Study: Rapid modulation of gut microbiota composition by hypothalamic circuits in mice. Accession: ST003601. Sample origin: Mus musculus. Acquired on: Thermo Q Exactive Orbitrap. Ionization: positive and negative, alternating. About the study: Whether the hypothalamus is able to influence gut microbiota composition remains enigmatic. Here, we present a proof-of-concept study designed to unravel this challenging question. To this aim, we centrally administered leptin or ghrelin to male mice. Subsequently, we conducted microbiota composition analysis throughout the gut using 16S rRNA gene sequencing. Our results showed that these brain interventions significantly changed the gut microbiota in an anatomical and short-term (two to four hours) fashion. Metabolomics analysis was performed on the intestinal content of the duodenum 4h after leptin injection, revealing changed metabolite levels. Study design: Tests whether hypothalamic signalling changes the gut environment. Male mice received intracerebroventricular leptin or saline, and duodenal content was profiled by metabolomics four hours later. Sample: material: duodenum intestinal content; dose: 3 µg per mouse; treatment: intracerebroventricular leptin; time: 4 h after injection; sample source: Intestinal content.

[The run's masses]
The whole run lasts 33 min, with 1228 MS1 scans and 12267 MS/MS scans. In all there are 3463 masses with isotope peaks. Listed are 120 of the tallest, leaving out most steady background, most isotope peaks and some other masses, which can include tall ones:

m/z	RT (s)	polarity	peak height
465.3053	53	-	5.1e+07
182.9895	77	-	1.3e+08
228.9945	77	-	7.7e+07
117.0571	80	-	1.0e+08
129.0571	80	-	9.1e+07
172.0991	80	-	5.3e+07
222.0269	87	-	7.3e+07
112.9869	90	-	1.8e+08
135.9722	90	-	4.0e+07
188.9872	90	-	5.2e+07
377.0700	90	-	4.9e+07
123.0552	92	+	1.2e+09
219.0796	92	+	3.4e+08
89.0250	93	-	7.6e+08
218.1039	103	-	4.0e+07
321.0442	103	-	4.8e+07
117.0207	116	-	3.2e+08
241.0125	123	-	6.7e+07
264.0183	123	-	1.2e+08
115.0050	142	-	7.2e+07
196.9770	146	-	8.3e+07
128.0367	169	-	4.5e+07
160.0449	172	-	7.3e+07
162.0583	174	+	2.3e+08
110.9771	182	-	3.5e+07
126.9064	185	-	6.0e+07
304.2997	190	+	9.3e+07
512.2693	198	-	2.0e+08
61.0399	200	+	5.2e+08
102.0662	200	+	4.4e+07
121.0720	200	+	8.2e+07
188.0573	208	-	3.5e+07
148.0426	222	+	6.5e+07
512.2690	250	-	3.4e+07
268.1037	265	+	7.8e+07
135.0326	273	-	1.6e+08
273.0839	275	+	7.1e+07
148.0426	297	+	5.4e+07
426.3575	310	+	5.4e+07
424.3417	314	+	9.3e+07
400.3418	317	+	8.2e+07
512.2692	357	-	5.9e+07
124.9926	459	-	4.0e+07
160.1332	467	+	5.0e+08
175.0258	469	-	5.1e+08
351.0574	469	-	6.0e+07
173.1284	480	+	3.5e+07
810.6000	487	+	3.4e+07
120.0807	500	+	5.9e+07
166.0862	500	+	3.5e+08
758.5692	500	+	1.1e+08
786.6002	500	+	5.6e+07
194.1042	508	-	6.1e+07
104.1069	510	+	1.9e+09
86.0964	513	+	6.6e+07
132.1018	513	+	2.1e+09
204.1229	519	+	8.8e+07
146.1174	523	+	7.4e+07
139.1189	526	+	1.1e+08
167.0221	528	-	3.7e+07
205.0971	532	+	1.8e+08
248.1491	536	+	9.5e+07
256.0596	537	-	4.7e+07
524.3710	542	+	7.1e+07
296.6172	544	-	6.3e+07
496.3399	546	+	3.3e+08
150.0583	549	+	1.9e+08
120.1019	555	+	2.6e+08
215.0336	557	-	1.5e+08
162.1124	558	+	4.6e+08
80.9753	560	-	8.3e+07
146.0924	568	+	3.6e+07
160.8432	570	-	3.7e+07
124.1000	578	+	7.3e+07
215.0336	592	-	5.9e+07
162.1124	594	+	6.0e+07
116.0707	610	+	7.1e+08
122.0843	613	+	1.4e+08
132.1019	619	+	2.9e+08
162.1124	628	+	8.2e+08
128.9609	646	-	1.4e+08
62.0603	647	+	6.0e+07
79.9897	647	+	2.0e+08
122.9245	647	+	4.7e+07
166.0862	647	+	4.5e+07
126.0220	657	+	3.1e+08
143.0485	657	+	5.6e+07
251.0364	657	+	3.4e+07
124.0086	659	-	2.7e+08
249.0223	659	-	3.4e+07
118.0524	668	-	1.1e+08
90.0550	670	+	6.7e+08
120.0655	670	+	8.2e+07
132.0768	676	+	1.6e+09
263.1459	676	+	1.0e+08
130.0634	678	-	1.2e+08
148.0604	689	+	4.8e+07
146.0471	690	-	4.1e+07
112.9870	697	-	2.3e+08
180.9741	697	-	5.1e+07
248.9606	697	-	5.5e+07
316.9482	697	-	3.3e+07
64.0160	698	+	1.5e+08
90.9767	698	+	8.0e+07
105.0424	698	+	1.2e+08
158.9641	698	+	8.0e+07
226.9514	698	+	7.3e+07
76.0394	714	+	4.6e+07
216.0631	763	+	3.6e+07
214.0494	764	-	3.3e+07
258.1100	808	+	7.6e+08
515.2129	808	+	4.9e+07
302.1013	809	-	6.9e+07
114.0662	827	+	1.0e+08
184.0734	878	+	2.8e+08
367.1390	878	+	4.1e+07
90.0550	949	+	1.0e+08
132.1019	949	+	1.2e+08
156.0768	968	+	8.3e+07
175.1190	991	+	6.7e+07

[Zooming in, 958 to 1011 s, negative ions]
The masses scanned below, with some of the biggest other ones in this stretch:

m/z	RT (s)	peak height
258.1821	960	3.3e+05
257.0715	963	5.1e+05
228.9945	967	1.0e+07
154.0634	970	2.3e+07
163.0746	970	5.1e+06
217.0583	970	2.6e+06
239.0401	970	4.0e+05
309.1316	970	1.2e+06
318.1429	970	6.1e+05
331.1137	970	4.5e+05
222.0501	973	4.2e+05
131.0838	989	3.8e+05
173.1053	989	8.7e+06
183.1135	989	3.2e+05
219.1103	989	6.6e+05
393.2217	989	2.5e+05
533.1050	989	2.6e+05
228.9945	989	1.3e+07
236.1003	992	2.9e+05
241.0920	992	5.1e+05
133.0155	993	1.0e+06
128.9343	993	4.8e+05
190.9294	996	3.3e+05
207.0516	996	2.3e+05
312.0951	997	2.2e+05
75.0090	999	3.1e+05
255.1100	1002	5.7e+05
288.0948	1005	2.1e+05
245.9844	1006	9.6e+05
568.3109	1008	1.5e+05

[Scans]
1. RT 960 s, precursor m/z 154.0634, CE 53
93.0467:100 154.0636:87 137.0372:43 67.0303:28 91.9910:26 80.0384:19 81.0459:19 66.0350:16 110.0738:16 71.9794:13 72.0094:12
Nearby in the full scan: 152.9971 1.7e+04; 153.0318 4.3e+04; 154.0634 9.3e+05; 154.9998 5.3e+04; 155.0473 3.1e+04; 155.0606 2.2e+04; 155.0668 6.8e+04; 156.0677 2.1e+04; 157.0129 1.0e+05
Precursor loses NH3 to 137.0372, CO2 to 110.0738. Low-mass fragments fit 81.0459 C4H5N2-, 72.0094 C2H2NO2-, 67.0303 C3H3N2-, 66.0350 C4H4N-.

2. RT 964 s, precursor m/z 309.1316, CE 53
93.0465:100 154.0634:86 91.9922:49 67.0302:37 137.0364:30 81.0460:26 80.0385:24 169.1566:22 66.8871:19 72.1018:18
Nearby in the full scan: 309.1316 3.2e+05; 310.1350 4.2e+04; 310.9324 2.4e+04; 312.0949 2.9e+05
Ion formula probably C12H17N6O4-. Confidence 0.84.
Peak formulas, by exact mass:
- 67.0302 = C3H3N2-
- 80.0385 = C4H4N2-•
- 81.0460 = C4H5N2-
- 93.0465 = C5H5N2-
- 137.0364 = C6H5N2O2-
- 154.0634 = C8H10O3-•

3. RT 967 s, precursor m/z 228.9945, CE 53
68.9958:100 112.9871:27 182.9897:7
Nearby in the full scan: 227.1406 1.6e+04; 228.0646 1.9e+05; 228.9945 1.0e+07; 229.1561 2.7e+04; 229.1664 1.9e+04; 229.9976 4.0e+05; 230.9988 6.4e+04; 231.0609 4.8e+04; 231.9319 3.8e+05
Ion formula probably C4H3F6O4-. Confidence 0.84.
Peak formulas, by exact mass:
- 68.9958 = CF3-
- 182.9897 = C3HF6O2-

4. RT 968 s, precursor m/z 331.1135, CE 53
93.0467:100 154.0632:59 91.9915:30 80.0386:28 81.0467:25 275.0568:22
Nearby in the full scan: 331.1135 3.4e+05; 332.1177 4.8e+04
Ion formula probably C12H16N6NaO4-. This ion alone may not settle the call. Confidence 0.82.
Peak formulas, by exact mass:
- 80.0386 = C4H4N2-•
- 81.0467 = C4H5N2-
- 93.0467 = C5H5N2-

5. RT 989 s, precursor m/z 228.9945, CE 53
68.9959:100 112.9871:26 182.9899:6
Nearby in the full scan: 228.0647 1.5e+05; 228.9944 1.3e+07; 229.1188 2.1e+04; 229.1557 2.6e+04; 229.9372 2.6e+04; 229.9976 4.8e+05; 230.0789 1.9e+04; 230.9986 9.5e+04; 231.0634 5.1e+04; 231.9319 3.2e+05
Ion formula probably C4H3F6O4-. Confidence 0.84.
Peak formulas, by exact mass:
- 68.9959 = CF3-

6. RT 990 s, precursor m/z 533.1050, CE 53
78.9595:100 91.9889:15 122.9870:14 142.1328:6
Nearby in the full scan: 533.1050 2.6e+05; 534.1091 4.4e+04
Reads as inorganic or metal-containing ion. Confidence 0.80.

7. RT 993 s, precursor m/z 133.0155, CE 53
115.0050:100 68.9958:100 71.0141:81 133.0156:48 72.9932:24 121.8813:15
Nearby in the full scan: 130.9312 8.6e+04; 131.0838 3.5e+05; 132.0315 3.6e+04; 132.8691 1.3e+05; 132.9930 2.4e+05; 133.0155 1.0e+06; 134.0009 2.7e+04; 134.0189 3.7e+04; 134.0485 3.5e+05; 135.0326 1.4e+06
Ion formula probably C5HN4O-. This scan alone may not settle the call. Much of the strong signal is not assigned to this ion.

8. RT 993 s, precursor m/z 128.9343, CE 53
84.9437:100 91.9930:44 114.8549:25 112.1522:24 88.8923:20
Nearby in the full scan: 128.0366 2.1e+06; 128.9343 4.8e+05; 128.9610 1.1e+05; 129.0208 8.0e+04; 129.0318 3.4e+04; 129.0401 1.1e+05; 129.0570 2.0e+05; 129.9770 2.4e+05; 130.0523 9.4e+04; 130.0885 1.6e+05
Reads as inorganic or metal-containing ion. Confidence 0.65. The spectrum may be mixed.

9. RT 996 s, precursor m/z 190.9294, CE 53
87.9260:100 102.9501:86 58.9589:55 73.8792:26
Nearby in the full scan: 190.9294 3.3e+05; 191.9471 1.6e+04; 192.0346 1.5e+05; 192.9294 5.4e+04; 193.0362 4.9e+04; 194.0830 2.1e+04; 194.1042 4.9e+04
Reads as inorganic or metal-containing ion. Confidence 0.65.

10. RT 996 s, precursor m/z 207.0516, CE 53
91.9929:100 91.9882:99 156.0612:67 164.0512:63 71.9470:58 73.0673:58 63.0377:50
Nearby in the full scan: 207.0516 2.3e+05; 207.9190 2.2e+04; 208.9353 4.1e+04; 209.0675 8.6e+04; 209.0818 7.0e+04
Ion formula probably C7H11O7-. This scan alone may not settle the call. Much of the strong signal is not assigned to this ion.

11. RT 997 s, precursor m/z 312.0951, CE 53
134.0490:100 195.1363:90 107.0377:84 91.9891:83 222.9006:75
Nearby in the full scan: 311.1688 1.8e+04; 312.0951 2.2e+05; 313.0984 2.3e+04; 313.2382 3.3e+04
[M+HCOO]- of C10H13N5O4; a weak lead is Adenosine, Nc1ncnc2c1ncn2C1OC(CO)C(O)C1O or something close to it.

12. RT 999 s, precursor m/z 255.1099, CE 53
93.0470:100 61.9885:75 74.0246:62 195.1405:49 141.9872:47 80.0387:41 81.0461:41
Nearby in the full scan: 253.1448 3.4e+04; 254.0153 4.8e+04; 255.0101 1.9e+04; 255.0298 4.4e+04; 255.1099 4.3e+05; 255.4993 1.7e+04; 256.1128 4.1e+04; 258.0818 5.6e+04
The ion is C10H15N4O4-. This scan alone may not settle the call. Confidence 0.97.
Peak formulas, by exact mass:
- 74.0246 = C2H4NO2-
- 80.0387 = C4H4N2-•
- 81.0461 = C4H5N2-

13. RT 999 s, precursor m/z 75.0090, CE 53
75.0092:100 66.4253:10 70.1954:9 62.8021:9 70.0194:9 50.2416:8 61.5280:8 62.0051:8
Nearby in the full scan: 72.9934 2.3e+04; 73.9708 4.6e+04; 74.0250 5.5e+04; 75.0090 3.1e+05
The ion is C2H3O3-. This scan alone may not settle the call.

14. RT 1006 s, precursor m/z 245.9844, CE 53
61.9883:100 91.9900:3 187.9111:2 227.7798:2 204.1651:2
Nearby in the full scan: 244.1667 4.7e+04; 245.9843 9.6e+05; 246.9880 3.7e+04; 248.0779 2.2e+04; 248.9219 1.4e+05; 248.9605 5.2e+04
Formula candidates: C4H9NO7PS-, score 0.08.

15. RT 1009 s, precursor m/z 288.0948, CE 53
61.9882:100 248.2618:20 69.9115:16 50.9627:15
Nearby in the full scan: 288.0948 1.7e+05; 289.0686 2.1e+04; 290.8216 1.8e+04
Ion formula probably C9H14N5O6-. Confidence 0.51.

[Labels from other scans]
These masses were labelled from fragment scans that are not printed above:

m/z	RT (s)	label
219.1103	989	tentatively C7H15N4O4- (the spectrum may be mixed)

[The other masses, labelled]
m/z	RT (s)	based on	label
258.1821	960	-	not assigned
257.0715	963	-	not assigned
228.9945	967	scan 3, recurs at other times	tentatively C4H3F6O4- (perhaps background, or a peak's tail)
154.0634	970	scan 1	not assigned
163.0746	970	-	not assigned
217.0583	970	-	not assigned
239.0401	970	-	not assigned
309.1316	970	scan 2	tentatively C12H17N6O4-
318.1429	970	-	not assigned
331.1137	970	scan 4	tentatively C12H16N6NaO4-
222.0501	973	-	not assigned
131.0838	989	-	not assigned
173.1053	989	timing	probably [M-H]- of the molecule that gives 219.1103 (tentatively C6H14N4O2)
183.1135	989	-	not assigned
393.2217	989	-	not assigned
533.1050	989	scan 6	probably an inorganic or metal-containing ion
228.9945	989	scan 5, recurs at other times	tentatively C4H3F6O4- (perhaps background, or a peak's tail)
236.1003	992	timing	probably [M+NO3]- of the molecule that gives 219.1103 (tentatively C6H14N4O2)
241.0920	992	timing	probably [M-H+HCOONa]- of the molecule that gives 219.1103 (tentatively C6H14N4O2)
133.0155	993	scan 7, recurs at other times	tentatively C5HN4O- (the spectrum may be mixed) (perhaps background, or a peak's tail)
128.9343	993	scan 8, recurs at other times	probably an inorganic or metal-containing ion (perhaps background, or a peak's tail)
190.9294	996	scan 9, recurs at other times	probably an inorganic or metal-containing ion (perhaps background, or a peak's tail)
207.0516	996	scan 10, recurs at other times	tentatively C7H11O7- (the spectrum may be mixed) (perhaps background, or a peak's tail)
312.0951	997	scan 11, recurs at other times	tentatively Adenosine or an isomer, C10H13N5O4 [M+HCOO]- (perhaps background, or a peak's tail)
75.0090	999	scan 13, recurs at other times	probably C2H3O3- (perhaps background, or a peak's tail)
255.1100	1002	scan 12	probably C10H15N4O4-
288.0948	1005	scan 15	tentatively C9H14N5O6-
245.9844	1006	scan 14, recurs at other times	not assigned (perhaps background, or a peak's tail)
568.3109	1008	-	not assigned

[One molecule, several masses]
- At 989 s, 4 masses probably come from one molecule, C6H14N4O2: 219.1103 [M+HCOO]-, 173.1053 [M-H]-, 236.1003 [M+NO3]- and 241.0920 [M-H+HCOONa]-.